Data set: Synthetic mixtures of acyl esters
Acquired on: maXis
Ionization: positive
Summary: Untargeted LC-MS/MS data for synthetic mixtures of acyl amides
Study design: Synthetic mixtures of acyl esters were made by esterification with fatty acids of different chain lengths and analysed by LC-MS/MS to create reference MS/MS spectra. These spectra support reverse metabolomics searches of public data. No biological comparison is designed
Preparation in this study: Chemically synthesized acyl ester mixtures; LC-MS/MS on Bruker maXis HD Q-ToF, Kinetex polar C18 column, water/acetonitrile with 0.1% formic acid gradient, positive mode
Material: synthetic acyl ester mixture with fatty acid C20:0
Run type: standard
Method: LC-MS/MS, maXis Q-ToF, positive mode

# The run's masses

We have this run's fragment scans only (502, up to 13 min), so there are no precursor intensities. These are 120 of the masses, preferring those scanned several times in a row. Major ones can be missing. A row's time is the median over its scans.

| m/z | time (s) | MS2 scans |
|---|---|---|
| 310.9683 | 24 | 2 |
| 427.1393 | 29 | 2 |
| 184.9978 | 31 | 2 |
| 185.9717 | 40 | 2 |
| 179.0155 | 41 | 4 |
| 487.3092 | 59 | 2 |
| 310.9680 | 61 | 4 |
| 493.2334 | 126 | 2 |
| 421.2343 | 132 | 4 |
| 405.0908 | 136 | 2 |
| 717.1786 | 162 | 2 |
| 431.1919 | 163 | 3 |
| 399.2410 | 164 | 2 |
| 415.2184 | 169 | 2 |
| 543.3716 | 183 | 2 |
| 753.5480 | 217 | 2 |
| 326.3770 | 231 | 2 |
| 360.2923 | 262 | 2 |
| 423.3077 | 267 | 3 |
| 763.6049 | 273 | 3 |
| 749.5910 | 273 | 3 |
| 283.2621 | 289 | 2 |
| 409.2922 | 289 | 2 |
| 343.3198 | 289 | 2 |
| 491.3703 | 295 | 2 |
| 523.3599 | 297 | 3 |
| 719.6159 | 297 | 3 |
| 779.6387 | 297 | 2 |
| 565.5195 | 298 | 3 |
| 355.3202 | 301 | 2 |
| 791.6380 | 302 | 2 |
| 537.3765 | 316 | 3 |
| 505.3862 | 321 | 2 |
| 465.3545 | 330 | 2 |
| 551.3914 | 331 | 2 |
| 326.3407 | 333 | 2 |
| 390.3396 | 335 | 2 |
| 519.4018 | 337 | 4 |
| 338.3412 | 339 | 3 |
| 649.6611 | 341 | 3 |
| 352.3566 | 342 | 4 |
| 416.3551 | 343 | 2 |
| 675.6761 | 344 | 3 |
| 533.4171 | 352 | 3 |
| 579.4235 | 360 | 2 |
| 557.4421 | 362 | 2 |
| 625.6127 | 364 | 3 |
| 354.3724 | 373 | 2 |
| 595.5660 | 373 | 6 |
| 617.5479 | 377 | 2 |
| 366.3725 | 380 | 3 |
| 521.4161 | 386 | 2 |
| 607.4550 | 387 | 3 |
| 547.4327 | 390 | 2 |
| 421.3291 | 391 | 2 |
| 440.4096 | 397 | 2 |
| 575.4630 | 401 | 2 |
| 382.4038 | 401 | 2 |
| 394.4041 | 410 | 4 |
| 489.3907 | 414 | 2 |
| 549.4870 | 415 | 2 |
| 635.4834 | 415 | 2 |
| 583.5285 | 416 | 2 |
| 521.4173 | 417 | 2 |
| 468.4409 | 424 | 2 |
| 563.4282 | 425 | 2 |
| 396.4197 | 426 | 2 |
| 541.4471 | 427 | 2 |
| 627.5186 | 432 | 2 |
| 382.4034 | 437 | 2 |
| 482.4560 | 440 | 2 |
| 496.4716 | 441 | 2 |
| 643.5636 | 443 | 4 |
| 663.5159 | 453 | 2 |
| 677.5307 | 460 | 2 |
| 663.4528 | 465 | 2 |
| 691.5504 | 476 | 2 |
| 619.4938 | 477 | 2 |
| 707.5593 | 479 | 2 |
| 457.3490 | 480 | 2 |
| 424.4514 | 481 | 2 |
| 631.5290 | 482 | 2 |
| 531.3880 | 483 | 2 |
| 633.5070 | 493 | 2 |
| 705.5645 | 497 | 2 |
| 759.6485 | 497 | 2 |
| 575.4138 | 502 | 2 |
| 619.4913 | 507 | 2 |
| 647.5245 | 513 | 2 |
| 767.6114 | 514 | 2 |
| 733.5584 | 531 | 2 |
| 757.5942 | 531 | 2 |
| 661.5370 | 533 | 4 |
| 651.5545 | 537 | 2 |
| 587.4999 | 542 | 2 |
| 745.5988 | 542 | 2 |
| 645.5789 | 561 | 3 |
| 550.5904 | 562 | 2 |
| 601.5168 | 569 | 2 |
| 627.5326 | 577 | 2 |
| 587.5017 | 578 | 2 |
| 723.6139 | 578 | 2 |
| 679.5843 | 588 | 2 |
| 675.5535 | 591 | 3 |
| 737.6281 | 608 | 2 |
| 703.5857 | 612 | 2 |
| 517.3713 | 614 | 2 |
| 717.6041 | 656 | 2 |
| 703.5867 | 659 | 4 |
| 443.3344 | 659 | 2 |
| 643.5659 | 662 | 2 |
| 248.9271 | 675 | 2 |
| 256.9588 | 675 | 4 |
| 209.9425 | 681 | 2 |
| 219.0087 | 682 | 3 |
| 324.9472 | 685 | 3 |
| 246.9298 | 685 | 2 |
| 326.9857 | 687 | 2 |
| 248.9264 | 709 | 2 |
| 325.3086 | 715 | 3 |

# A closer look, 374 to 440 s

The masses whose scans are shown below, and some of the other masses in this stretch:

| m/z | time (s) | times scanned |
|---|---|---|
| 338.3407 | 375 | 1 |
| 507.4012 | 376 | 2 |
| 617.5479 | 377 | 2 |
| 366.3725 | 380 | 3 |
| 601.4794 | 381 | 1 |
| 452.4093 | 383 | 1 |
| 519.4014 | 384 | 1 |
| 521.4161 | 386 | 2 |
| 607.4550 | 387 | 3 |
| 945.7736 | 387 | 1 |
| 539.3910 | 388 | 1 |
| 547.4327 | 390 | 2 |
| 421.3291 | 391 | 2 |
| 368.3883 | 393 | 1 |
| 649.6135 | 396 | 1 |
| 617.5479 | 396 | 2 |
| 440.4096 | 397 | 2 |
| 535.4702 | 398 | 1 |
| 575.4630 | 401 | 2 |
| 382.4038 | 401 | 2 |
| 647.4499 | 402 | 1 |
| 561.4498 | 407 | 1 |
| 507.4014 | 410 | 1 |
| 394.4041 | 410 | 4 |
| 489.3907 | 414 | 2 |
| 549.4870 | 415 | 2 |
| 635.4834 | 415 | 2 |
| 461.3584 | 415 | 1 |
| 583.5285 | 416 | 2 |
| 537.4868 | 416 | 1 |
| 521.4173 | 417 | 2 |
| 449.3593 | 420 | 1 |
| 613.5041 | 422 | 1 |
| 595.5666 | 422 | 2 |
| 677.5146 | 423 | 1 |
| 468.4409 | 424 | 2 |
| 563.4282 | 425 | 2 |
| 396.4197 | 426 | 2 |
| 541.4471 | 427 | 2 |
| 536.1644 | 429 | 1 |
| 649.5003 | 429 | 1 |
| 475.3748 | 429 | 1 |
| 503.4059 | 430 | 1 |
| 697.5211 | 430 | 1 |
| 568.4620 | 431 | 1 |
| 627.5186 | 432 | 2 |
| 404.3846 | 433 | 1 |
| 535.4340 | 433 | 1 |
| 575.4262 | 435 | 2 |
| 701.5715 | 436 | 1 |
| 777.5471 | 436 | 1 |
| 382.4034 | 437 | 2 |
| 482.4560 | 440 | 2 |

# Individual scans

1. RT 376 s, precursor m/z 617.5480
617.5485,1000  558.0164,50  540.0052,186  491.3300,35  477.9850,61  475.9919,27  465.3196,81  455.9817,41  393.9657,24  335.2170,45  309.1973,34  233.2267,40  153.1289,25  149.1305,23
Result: Tentative composition C38H74NaO4+. Another ion of the same compound would help confirm this.

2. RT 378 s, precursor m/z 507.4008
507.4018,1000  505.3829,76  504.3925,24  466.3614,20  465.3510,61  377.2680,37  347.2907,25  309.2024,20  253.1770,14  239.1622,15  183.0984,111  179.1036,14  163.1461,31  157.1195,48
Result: Tentative composition C29H56NaO5+. Another ion of the same compound would help confirm this.

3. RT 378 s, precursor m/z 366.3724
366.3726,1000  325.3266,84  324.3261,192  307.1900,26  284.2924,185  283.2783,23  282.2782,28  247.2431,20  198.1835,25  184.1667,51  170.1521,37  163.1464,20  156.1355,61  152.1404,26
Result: Tentative composition C24H48NO+. A better scan would help confirm this.

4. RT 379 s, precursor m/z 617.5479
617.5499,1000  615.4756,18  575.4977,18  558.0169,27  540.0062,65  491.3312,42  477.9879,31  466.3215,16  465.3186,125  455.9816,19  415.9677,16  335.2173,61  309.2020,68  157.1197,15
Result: Composition C38H74NaO4+; not identified further. Another ion of the same compound would help confirm this.

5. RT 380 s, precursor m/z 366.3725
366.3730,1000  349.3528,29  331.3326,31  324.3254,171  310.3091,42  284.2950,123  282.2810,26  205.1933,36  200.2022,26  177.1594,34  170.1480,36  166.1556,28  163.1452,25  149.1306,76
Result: Tentative composition C24H48NO+.

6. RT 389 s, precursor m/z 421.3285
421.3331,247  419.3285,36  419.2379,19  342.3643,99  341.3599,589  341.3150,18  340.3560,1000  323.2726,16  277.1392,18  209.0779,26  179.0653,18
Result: Composition C24H46NaO4+; not identified further. Another ion of the same compound would help confirm this. Some main peaks are unassigned, so the spectrum may be mixed.

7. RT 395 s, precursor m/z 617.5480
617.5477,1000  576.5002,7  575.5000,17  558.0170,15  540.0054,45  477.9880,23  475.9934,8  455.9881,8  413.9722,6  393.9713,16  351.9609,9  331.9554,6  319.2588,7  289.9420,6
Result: Tentative composition C38H74NaO4+. A better scan would help confirm this.

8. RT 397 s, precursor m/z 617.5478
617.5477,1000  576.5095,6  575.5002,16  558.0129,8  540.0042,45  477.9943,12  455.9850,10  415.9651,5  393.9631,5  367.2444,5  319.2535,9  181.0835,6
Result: Tentative composition C38H74NaO4+. A better scan would help confirm this.

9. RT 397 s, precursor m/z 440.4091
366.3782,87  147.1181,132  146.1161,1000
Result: Tentative composition C27H54NO3+. A better scan would help confirm this.

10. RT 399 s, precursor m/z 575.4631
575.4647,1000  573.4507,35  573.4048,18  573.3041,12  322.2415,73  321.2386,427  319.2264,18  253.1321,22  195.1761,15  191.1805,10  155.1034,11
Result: Formula candidates: C31H63N2O7+ 0.17. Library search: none.

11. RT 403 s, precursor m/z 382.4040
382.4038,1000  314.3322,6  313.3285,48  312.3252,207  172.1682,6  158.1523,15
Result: Tentative composition C25H52NO+. A better scan would help confirm this.
Annotated peaks:
- m/z 312.3252 C20H42NO+ loss of C5H10
- m/z 382.4038 C25H52NO+ precursor

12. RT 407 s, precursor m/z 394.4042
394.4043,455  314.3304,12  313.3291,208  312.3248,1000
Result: Ion C26H52NO+, likely [M+H]+ of C26H51NO; structure open.
Candidates for C26H51NO [M+H]+, with the chance of each:
- CCCCCCCCCCCCCCCCCCCC(=O)NC1CCCCC1 (in silico), p=0.17
- none of these, p=0.83
Annotated peaks:
- m/z 312.3248 C20H42NO+ loss of C6H10
- m/z 394.4043 C26H52NO+ precursor

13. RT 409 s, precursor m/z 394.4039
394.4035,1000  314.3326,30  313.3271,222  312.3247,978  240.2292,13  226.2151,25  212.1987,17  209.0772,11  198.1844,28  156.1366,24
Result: Ion C26H52NO+, likely [M+H]+ of C26H51NO; structure open.
Candidates for C26H51NO [M+H]+, with the chance of each:
- CCCCCCCCCCCCCCCCCCCC(=O)NC1CCCCC1 (in silico), p=0.17
- none of these, p=0.83
Annotated peaks:
- m/z 312.3247 C20H42NO+ loss of C6H10
- m/z 394.4035 C26H52NO+ precursor

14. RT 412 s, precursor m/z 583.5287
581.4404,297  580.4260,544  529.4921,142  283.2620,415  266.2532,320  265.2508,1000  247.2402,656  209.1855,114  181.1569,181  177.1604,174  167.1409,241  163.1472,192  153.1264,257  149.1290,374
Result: Composition C36H71O5+; not identified further. A better scan would help confirm this.

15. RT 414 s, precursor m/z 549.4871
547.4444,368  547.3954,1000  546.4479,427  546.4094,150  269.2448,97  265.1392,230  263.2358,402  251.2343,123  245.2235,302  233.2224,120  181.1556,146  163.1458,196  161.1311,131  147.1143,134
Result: Composition C35H65O4+; not identified further. Some main peaks are unassigned, so the spectrum may be mixed.

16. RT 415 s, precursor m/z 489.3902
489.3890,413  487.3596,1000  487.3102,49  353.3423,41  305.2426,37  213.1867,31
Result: Tentative composition C29H54NaO4+. Another ion of the same compound would help confirm this. Some main peaks are unassigned, so the spectrum may be mixed.

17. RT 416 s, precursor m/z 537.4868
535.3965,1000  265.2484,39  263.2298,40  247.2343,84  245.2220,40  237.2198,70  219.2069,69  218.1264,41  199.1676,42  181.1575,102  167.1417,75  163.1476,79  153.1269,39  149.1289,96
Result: Tentative composition C34H65O4+. Some main peaks are unassigned, so the spectrum may be mixed.

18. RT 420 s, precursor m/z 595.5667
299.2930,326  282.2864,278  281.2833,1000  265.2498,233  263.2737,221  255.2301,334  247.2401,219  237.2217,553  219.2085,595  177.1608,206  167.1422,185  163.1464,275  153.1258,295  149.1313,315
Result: Composition C38H75O4+; not identified further. A better scan would help confirm this.

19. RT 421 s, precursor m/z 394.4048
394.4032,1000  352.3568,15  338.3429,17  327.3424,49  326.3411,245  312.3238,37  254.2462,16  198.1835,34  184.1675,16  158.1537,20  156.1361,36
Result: Tentative composition C26H52NO+.
Candidates for C26H51NO [M+H]+, with the chance of each:
- N-butyldocos-13-enamide, CCCCCCCCC=CCCCCCCCCCCCC(=O)NCCCC, p=0.20
- N-octyloctadec-9-enamide, CCCCCCCCC=CCCCCCCCC(=O)NCCCCCCCC, p=0.06
- N,N-dibutyloctadec-9-enamide, CCCCCCCCC=CCCCCCCCC(=O)N(CCCC)CCCC, p=0.05
- none of these, p=0.69
Annotated peaks:
- m/z 158.1537 C9H20NO+
- m/z 254.2462 C16H32NO+
- m/z 326.3411 C21H44NO+ loss of C5H8
- m/z 352.3568 C23H46NO+ loss of C3H6
- m/z 394.4032 C26H52NO+ precursor

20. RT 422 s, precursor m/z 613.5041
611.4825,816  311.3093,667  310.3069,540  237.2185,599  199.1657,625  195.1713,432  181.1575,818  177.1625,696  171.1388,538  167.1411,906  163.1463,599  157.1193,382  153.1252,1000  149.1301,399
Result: Tentative composition C36H69O7+. Another ion of the same compound would help confirm this. Some main peaks are unassigned, so the spectrum may be mixed.

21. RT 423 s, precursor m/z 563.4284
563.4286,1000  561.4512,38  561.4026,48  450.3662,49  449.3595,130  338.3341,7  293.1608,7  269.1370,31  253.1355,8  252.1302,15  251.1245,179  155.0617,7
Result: Ion C32H60NaO6+, likely [M+Na]+ of C32H60O6; structure open.
Annotated peaks:
- m/z 251.1245 C12H20NaO4+
- m/z 269.1370 C14H21O5+
- m/z 449.3595 C26H50NaO4+
- m/z 563.4286 C32H60NaO6+ precursor

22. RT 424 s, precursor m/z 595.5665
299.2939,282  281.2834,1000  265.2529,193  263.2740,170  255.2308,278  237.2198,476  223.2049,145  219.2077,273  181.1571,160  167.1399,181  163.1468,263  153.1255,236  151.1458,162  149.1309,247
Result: Composition C38H75O4+; not identified further.
Annotated peaks:
- m/z 223.2049 C15H27O+
- m/z 237.2198 C16H29O+
- m/z 255.2308 C16H31O2+
- m/z 263.2740 C19H35+
- m/z 265.2529 C18H33O+
- m/z 281.2834 C19H37O+
- m/z 299.2939 C19H39O2+

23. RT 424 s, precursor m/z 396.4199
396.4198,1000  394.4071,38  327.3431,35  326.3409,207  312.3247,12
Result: Ion C26H54NO+, likely [M+H]+ of C26H53NO; structure open.
Candidates for C26H53NO [M+H]+, with the chance of each:
- amylamine-C21:0, CCCCCCCCCCCCCCCCCCCCC(=O)NCCCCC, p=0.20
- CCCCCCCCCCCCCCCCCCCCC(=O)NCCC(C)C (in silico), p=0.05
- N-decylhexadecanamide, CCCCCCCCCCCCCCCC(=O)NCCCCCCCCCC, p=0.03
- none of these, p=0.72
Annotated peaks:
- m/z 312.3247 C20H42NO+ loss of C6H12
- m/z 326.3409 C21H44NO+ loss of C5H10
- m/z 396.4198 C26H54NO+ precursor

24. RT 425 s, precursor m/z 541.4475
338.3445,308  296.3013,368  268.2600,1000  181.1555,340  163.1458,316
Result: Elutes with scan 21, and the two masses fit one molecule, C32H60O6, as [M+Na]+ there and [M+H]+ here. That would make the ion C32H61O6+.

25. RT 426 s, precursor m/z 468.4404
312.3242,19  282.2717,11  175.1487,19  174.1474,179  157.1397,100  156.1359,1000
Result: Tentative composition C29H58NO3+. A better scan would help confirm this. Some main peaks are unassigned, so the spectrum may be mixed.

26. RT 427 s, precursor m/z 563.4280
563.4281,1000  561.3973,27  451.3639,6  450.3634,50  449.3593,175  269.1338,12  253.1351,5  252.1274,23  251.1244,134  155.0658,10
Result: Ion C32H60NaO6+, likely [M+Na]+ of C32H60O6; structure open.
Annotated peaks:
- m/z 251.1244 C12H20NaO4+
- m/z 449.3593 C26H50NaO4+
- m/z 563.4281 C32H60NaO6+ precursor

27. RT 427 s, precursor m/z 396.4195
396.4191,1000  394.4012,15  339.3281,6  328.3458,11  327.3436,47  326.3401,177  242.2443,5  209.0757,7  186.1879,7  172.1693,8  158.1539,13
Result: Ion C26H54NO+, likely [M+H]+ of C26H53NO; structure open. Class: Fatty Acyls.
Candidates for C26H53NO [M+H]+, with the chance of each:
- amylamine-C21:0, CCCCCCCCCCCCCCCCCCCCC(=O)NCCCCC, p=0.12
- CCCCCCCCCCCCCCCCCCCCC(=O)NCCC(C)C (in silico), p=0.06
- none of these, p=0.82
Annotated peaks:
- m/z 158.1539 C9H20NO+
- m/z 172.1693 C10H22NO+
- m/z 326.3401 C21H44NO+ loss of C5H10
- m/z 396.4191 C26H54NO+ precursor

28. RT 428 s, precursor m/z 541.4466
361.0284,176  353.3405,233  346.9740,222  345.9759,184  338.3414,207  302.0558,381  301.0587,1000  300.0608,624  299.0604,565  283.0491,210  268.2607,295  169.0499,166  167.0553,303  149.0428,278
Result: Elutes with scan 21, and together they fit one molecule, C32H60O6, as [M+Na]+ there and [M+H]+ here. From this scan alone: No formula scored well. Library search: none.

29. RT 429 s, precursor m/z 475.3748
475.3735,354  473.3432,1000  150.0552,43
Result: Tentative composition C28H52NaO4+. Another ion of the same compound would help confirm this. Some main peaks are unassigned, so the spectrum may be mixed.

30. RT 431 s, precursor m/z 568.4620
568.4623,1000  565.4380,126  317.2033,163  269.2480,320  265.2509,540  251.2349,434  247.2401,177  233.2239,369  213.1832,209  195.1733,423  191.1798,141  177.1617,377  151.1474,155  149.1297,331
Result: Fragments with one fitting formula: 151.1474 C11H19+. No formula scored well. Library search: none.

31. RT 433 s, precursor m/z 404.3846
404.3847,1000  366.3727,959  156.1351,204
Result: Tentative composition C25H51NNaO+. Another ion of the same compound would help confirm this.
Annotated peaks:
- m/z 366.3727 C24H48NO+ loss of CH3Na
- m/z 404.3847 C25H51NNaO+ precursor

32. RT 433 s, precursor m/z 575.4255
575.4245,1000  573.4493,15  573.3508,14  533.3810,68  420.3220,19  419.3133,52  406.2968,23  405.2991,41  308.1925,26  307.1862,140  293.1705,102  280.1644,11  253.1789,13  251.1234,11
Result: Tentative composition C33H60NaO6+.
Annotated peaks:
- m/z 253.1789 C15H25O3+
- m/z 293.1705 C15H26NaO4+
- m/z 307.1862 C16H28NaO4+
- m/z 405.2991 C25H41O4+
- m/z 533.3810 C30H54NaO6+ loss of C3H6
- m/z 575.4245 C33H60NaO6+ precursor

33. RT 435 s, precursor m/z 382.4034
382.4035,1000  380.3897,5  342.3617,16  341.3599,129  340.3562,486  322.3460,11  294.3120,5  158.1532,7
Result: Tentative composition C25H52NO+. A better scan would help confirm this.
Annotated peaks:
- m/z 340.3562 C22H46NO+ loss of C3H6
- m/z 382.4035 C25H52NO+ precursor

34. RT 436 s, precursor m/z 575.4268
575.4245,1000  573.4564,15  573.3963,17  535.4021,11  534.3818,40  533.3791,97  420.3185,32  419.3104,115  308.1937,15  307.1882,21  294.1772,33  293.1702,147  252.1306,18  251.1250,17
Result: Losses from the precursor: C3H6 to 533.3791. No formula scored well. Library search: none.

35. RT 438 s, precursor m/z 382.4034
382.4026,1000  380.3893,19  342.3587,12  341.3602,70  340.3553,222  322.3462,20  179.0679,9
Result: Composition C25H52NO+; not identified further.
Annotated peaks:
- m/z 322.3462 C22H44N+ loss of C3H8O
- m/z 340.3553 C22H46NO+ loss of C3H6
- m/z 382.4026 C25H52NO+ precursor

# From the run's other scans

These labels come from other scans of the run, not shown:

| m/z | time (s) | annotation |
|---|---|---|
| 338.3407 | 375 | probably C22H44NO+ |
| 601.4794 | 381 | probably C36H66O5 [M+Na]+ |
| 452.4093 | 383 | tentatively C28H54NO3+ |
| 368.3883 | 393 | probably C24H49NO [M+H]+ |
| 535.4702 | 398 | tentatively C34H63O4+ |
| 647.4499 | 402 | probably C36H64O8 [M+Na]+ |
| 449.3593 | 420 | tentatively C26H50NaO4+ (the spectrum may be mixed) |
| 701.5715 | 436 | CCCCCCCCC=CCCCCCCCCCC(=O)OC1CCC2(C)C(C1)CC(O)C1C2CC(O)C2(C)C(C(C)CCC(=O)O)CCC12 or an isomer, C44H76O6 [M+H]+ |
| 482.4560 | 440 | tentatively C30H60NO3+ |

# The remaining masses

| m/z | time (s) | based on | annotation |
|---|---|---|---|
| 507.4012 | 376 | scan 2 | tentatively C29H56NaO5+ |
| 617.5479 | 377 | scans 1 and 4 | tentatively C38H74NaO4+ |
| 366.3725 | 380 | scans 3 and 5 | tentatively C24H48NO+ |
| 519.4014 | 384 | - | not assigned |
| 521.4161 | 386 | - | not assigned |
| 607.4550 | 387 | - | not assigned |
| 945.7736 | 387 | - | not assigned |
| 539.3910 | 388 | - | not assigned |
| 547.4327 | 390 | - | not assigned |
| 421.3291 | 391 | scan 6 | probably C24H46NaO4+ (the spectrum may be mixed) |
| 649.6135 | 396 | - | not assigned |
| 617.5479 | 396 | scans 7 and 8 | tentatively C38H74NaO4+ |
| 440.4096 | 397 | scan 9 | tentatively C27H54NO3+ |
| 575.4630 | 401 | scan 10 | not assigned |
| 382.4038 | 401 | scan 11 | tentatively C25H52NO+ |
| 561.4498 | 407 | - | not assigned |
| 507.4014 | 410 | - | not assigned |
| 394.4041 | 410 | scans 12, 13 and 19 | probably C26H51NO [M+H]+ |
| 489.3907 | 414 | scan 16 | tentatively C29H54NaO4+ (the spectrum may be mixed) |
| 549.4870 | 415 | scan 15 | probably C35H65O4+ (the spectrum may be mixed) |
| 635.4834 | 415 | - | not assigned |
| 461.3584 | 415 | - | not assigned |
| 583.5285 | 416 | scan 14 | probably C36H71O5+ |
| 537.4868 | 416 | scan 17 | tentatively C34H65O4+ (the spectrum may be mixed) |
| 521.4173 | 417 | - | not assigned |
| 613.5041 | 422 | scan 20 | tentatively C36H69O7+ (the spectrum may be mixed) |
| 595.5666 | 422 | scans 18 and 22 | probably C38H75O4+ |
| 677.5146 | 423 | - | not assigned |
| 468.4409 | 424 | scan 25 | tentatively C29H58NO3+ (the spectrum may be mixed) |
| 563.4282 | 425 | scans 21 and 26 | probably C32H60O6 [M+Na]+ |
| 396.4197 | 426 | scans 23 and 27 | probably C26H53NO [M+H]+ |
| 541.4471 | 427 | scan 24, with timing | probably [M+H]+ of the molecule that gives 563.4282 (C32H60O6) |
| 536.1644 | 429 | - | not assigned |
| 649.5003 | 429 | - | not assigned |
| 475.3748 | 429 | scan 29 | tentatively C28H52NaO4+ (the spectrum may be mixed) |
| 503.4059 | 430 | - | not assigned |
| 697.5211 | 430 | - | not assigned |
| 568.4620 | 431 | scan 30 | not assigned |
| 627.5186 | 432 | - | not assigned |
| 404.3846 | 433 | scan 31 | tentatively C25H51NNaO+ |
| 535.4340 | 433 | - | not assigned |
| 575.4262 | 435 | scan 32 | tentatively C33H60NaO6+ |
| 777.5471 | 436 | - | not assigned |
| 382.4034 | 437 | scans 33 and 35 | tentatively C25H52NO+ |

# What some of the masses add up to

- At 425 s, 2 masses probably come from one molecule, C32H60O6: 563.4282 [M+Na]+ and 541.4471 [M+H]+.